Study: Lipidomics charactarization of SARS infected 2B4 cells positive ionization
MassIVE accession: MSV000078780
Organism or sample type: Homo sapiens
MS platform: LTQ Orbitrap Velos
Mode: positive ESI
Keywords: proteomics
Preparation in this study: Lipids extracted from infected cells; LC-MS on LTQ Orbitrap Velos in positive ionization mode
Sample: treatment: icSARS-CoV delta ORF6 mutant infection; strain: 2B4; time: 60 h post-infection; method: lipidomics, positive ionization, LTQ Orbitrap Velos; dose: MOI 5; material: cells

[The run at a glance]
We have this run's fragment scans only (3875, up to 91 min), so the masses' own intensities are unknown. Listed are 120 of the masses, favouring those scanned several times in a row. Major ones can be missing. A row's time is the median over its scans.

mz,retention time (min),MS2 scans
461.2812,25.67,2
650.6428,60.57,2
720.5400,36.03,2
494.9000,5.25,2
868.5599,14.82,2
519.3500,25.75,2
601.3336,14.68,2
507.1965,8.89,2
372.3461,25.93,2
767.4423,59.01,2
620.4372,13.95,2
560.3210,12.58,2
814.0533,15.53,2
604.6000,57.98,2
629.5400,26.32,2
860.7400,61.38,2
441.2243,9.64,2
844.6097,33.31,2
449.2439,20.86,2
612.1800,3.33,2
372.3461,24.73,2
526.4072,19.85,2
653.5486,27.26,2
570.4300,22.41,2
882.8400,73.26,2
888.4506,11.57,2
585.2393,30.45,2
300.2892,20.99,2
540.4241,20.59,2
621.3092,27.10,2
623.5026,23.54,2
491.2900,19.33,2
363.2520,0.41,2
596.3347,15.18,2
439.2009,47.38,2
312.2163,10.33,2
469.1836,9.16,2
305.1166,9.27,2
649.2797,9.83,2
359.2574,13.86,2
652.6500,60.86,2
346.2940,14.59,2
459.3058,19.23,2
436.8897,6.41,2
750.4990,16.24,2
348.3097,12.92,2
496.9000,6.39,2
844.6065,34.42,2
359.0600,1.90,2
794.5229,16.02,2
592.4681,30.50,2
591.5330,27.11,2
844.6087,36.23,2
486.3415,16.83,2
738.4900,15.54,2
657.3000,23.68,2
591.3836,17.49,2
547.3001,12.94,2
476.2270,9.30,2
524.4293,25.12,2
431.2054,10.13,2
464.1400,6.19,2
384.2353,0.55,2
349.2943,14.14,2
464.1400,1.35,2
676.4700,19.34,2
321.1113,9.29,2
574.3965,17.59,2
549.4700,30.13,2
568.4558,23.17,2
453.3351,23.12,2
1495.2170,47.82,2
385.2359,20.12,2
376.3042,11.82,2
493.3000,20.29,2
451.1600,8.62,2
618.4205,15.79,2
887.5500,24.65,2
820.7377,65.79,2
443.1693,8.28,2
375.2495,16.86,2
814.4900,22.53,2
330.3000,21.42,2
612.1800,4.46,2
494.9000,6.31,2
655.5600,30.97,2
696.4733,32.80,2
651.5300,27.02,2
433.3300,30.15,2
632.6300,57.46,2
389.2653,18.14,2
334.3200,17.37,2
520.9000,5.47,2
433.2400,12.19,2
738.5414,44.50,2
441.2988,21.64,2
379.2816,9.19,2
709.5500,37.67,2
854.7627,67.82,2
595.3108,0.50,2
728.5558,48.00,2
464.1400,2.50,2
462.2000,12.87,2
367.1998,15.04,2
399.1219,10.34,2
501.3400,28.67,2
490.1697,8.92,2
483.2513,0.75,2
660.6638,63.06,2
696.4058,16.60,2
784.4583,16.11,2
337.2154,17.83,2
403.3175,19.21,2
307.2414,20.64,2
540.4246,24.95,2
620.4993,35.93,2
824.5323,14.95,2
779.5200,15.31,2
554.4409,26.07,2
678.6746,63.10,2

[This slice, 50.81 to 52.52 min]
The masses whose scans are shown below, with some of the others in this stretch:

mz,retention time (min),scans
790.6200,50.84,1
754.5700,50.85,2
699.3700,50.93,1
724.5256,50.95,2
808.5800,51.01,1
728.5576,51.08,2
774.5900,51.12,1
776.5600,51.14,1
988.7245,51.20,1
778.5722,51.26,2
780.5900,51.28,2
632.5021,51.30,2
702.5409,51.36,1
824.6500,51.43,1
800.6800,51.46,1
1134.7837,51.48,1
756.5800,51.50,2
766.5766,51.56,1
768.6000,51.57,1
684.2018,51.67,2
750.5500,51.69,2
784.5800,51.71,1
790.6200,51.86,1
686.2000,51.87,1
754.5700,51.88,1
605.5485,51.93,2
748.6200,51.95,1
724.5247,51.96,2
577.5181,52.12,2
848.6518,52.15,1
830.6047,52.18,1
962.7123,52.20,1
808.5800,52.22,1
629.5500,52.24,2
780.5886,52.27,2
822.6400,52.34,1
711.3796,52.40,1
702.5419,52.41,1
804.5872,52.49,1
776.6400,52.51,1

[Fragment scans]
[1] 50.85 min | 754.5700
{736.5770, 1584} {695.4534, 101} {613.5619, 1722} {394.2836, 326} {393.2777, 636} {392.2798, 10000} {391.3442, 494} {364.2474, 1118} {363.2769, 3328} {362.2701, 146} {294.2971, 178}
Best ion formula, uncertain: C43H81NO7P+. This scan alone may not settle the call.
Annotated peaks: 363.2769 C22H37NO3+•; 364.2474 C21H34NO4+; 392.2798 C23H38NO4+

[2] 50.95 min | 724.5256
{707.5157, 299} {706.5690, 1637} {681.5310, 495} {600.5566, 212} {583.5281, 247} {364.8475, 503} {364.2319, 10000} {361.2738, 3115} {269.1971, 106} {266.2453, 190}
Best ion formula, uncertain: C41H75NO7P+.

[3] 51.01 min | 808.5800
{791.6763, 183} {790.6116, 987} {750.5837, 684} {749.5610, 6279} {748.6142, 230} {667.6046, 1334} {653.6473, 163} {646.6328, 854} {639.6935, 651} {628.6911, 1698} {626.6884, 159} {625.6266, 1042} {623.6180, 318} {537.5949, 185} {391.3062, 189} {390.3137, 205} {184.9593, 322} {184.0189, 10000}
Best ion formula, uncertain: C44H84NNaO8P+.

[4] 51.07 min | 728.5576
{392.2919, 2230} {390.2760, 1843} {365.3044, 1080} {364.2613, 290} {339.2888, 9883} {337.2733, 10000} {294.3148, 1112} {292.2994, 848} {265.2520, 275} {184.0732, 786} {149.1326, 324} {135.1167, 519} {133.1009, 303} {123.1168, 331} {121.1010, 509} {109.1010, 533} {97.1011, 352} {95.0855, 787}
Likely formula C41H78NO7P ([M+H]+, ion C41H79NO7P+). Class: Glycerophospholipids.
Annotated peaks: 95.0855 C7H11+; 109.1010 C8H13+; 121.1010 C9H13+; 135.1167 C10H15+; 184.0732 C5H15NO4P+; 292.2994 C20H38N+; 294.3148 C20H40N+; 337.2733 C21H37O3+; 339.2888 C21H39O3+; 365.3044 C23H41O3+; 390.2760 C20H41NO4P+; 392.2919 C20H43NO4P+

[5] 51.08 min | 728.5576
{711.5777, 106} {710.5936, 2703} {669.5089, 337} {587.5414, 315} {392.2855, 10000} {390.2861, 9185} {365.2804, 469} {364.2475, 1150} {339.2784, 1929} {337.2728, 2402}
Best ion formula, uncertain: C41H79NO7P+.
Annotated peaks: 337.2728 C21H37O3+; 364.2475 C21H34NO4+; 365.2804 C19H42O4P+

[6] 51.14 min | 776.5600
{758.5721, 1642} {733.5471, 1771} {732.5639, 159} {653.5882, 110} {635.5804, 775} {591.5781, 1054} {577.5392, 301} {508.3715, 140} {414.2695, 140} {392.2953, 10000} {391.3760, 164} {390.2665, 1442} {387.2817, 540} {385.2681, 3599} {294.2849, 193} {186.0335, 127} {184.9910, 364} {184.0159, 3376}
Best ion formula, uncertain: C45H79NO7P+. This scan alone may not settle the call.
Annotated peaks: 184.0159 C7H7NO3P+; 392.2953 C27H38NO+

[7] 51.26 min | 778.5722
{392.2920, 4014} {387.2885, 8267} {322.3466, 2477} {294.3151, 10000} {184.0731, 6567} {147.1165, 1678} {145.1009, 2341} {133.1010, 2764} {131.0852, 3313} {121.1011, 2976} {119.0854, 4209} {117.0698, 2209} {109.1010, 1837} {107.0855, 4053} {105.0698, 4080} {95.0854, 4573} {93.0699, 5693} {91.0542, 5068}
Composition C45H81NO7P+; not identified further.
Annotated peaks: 91.0542 C7H7+; 93.0699 C7H9+; 95.0854 C7H11+; 105.0698 C8H9+; 107.0855 C8H11+; 109.1010 C8H13+; 117.0698 C9H9+; 119.0854 C9H11+; 121.1011 C9H13+; 131.0852 C10H11+; 133.1010 C10H13+; 145.1009 C11H13+; 147.1165 C11H15+; 184.0731 C5H15NO4P+; 294.3151 C20H40N+; 322.3466 C22H44N+; 387.2885 C25H39O3+

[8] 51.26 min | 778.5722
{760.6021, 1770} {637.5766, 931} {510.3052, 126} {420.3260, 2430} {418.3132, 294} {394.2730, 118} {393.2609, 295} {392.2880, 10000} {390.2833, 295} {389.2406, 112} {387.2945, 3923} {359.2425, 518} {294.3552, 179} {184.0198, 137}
Composition C45H81NO7P+; not identified further. Some main peaks are unassigned, so the spectrum may be mixed.

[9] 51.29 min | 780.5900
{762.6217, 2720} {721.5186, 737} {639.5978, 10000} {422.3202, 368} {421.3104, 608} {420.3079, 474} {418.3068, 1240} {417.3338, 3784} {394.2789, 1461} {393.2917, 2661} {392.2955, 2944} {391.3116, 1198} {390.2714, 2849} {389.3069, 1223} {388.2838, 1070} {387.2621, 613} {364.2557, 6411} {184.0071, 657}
Best ion formula, uncertain: C45H83NO7P+. This scan alone may not settle the call.
Annotated peaks: 388.2838 C24H38NO3+; 392.2955 C27H38NO+; 417.3338 C27H45O3+; 418.3068 C22H45NO4P+; 421.3104 C29H41O2+; 721.5186 C42H74O7P+ loss of C3H9N

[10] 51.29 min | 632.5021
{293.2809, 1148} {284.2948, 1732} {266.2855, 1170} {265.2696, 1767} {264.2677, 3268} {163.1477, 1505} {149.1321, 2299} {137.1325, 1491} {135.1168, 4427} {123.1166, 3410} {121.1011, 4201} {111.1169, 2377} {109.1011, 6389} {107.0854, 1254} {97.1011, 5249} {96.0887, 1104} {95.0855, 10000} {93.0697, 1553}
Low-mass fragments fit 163.1477 C12H19+, 149.1321 C11H17+, 137.1325 C10H17+, 135.1168 C10H15+, 123.1166 C9H15+, 121.1011 C9H13+, 111.1169 C8H15+, 109.1011 C8H13+, 107.0854 C8H11+, 97.1011 C7H13+, 95.0855 C7H11+, 93.0697 C7H9+. Ranked ion formulas (unconfirmed): C42H66NO3+ 0.49. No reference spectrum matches.

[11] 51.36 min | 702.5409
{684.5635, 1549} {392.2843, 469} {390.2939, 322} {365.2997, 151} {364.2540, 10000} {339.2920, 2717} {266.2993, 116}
Composition C39H77NO7P+; not identified further. Class: Glycerophospholipids.
Annotated peaks: 339.2920 C24H37N+•

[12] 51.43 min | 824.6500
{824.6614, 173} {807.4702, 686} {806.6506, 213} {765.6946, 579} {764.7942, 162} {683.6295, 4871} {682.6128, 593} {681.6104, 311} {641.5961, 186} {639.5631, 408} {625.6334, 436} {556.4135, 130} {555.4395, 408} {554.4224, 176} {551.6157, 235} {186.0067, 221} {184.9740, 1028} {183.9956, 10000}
Best ion formula, uncertain: C48H91NO7P+. This scan alone may not settle the call.

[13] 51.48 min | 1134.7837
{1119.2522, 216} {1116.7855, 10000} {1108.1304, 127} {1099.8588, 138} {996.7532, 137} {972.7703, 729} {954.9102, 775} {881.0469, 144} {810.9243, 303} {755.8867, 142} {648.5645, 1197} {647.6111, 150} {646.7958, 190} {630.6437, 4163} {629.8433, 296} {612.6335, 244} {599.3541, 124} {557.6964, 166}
Best ion formula, uncertain: C60H112NO18+.

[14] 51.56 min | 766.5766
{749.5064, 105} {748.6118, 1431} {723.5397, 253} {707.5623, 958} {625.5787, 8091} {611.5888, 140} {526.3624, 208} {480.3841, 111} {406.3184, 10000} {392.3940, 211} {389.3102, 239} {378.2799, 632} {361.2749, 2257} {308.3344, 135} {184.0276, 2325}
Best ion formula, uncertain: C44H81NO7P+. This scan alone may not settle the call.
Annotated peaks: 184.0276 C8H9O3P+•; 361.2749 C23H37O3+; 378.2799 C26H36NO+

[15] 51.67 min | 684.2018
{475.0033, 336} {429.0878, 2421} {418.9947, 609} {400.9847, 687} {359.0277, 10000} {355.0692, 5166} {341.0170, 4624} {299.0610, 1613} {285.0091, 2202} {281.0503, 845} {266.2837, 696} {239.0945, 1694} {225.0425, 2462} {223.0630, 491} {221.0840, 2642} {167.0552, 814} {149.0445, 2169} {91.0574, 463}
Likely siloxane background ion.

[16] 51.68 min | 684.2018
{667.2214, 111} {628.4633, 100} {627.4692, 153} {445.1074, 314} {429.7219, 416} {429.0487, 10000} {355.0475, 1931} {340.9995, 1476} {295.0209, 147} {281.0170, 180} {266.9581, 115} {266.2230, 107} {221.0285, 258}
Likely siloxane background ion. This scan alone may not settle the call.

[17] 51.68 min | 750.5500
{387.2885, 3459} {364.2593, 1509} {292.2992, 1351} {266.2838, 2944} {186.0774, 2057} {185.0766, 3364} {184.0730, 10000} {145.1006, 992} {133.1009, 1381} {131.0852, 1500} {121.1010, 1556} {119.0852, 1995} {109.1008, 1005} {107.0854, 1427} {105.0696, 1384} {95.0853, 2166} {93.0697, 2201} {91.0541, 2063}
Low-mass fragments fit 145.1006 C11H13+, 133.1009 C10H13+, 131.0852 C10H11+, 121.1010 C9H13+, 119.0852 C9H11+, 109.1008 C8H13+, 107.0854 C8H11+, 105.0696 C8H9+, 95.0853 C7H11+, 93.0697 C7H9+, 91.0541 C7H7+. Possible markers: 91.0541 (benzyl or tropylium). Formula: undetermined. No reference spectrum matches.

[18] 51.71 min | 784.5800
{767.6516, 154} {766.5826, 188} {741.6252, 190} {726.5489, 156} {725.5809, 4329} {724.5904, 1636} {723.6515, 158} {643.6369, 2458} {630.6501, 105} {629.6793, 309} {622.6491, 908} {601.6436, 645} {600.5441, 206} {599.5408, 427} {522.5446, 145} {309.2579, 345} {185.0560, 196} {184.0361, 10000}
Best ion formula, uncertain: C44H83NO8P+. This scan alone may not settle the call.
Annotated peaks: 184.0361 C4H11NO5P+; 599.5408 C40H71O3+ loss of C4H12NO5P; 725.5809 C43H82O6P+ loss of CHNO2

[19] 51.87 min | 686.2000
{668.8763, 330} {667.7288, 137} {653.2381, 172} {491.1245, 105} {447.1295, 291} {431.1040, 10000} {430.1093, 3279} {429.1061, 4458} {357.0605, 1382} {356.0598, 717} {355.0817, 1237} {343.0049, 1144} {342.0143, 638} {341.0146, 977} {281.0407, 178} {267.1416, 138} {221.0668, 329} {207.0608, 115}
Likely siloxane background ion. This scan alone may not settle the call.

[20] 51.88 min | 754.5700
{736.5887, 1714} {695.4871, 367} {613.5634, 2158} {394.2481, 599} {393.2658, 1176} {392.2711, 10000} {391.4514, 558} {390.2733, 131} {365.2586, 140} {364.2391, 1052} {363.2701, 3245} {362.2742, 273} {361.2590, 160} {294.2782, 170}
Best ion formula, uncertain: C43H81NO7P+. This scan alone may not settle the call.
Annotated peaks: 393.2658 C26H35NO2+•

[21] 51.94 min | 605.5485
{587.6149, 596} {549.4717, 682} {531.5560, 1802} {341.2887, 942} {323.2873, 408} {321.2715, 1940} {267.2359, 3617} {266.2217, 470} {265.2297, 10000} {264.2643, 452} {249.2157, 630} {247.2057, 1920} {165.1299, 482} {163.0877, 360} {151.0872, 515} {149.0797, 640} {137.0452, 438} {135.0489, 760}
Composition C39H73O4+; not identified further. This scan alone may not settle the call.

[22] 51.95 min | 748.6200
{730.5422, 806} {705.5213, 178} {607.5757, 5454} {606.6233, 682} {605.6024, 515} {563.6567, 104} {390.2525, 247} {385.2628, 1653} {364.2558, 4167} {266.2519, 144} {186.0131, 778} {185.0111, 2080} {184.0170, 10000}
Best ion formula, uncertain: C42H87NO7P+. This scan alone may not settle the call.

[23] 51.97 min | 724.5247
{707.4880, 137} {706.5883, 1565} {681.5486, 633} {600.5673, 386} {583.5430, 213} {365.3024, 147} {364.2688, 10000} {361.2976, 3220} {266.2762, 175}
Best ion formula, uncertain: C41H75NO7P+.

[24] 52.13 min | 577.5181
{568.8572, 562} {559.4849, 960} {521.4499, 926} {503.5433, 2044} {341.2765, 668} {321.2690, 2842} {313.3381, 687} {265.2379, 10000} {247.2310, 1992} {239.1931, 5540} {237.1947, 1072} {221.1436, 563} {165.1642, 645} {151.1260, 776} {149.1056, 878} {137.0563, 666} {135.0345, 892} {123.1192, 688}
Composition C37H69O4+; not identified further. This scan alone may not settle the call. Some main peaks are unassigned, so the spectrum may be mixed.

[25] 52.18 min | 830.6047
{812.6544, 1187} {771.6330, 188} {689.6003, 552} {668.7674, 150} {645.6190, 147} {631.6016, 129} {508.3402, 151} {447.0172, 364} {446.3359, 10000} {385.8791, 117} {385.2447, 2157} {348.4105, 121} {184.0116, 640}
Composition C49H85NO7P+; not identified further. This scan alone may not settle the call.
Annotated peaks: 446.3359 C28H46O4+•; 689.6003 C44H82O3P+ loss of C5H3NO4

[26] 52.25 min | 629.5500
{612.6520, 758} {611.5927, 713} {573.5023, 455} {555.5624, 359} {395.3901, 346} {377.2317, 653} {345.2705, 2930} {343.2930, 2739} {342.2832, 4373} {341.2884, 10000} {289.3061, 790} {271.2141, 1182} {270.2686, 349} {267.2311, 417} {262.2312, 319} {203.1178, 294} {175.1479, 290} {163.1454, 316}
Best ion formula, uncertain: C41H73O4+. Some main peaks are unassigned, so the spectrum may be mixed.

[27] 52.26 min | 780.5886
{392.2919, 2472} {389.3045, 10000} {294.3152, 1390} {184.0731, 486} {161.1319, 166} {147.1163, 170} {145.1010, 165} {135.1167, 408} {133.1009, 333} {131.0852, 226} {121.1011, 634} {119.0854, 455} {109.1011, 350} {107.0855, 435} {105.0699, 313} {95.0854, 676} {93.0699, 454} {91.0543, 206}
Composition C45H83NO7P+; not identified further. Class: Glycerophospholipids.
Annotated peaks: 93.0699 C7H9+; 95.0854 C7H11+; 107.0855 C8H11+; 119.0854 C9H11+; 121.1011 C9H13+; 135.1167 C10H15+; 184.0731 C5H15NO4P+; 294.3152 C20H40N+; 389.3045 C25H41O3+; 392.2919 C20H43NO4P+

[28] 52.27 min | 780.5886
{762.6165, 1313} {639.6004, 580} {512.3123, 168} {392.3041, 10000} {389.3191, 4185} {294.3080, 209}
Best ion formula, uncertain: C45H83NO7P+.

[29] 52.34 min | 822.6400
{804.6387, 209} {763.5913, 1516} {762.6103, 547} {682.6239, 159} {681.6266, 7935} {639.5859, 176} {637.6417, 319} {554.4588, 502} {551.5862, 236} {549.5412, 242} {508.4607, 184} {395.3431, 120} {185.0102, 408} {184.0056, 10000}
Best ion formula, uncertain: C48H89NO7P+.

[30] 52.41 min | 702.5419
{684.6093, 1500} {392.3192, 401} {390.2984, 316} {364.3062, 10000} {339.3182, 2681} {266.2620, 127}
Best ion formula, uncertain: C39H77NO7P+. This scan alone may not settle the call.

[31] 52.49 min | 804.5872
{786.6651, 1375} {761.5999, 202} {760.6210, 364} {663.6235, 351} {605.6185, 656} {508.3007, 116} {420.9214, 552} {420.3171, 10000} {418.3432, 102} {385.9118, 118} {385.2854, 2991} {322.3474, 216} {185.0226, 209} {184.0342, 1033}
Composition C47H83NO7P+; not identified further. This scan alone may not settle the call.
Annotated peaks: 385.2854 C22H42O3P+

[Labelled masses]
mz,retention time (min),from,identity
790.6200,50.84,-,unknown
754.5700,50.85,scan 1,tentatively C43H81NO7P+
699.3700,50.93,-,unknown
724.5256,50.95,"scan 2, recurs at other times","tentatively C41H75NO7P+ (perhaps background, or a peak's tail)"
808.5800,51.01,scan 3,tentatively C44H84NNaO8P+
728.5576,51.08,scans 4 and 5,probably C41H78NO7P [M+H]+
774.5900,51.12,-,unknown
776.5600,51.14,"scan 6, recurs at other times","tentatively C45H79NO7P+ (perhaps background, or a peak's tail)"
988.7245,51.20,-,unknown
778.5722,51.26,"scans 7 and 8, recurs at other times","C45H81NO7P+ (perhaps background, or a peak's tail)"
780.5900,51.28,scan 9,tentatively C45H83NO7P+
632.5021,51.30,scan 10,unknown
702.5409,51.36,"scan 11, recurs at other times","C39H77NO7P+ (perhaps background, or a peak's tail)"
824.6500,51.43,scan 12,tentatively C48H91NO7P+
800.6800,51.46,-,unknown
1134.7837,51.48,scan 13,tentatively C60H112NO18+
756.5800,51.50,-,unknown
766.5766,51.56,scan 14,tentatively C44H81NO7P+
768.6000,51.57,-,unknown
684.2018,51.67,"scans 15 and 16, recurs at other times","probably a siloxane background ion (perhaps background, or a peak's tail)"
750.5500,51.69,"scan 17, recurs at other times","unknown (perhaps background, or a peak's tail)"
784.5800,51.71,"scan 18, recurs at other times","tentatively C44H83NO8P+ (perhaps background, or a peak's tail)"
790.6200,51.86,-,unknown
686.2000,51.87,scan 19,probably a siloxane background ion
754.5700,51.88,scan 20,tentatively C43H81NO7P+
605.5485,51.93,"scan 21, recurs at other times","probably C39H73O4+ (perhaps background, or a peak's tail)"
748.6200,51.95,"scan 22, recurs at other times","tentatively C42H87NO7P+ (perhaps background, or a peak's tail)"
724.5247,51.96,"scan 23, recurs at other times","tentatively C41H75NO7P+ (perhaps background, or a peak's tail)"
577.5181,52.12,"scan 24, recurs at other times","probably C37H69O4+ (the spectrum may be mixed) (perhaps background, or a peak's tail)"
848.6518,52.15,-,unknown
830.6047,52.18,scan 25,probably C49H85NO7P+
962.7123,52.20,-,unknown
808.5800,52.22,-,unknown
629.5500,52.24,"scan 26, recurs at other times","tentatively C41H73O4+ (the spectrum may be mixed) (perhaps background, or a peak's tail)"
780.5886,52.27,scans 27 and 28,C45H83NO7P+
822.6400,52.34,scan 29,tentatively C48H89NO7P+
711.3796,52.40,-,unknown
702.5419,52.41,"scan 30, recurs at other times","tentatively C39H77NO7P+ (perhaps background, or a peak's tail)"
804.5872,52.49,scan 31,probably C47H83NO7P+
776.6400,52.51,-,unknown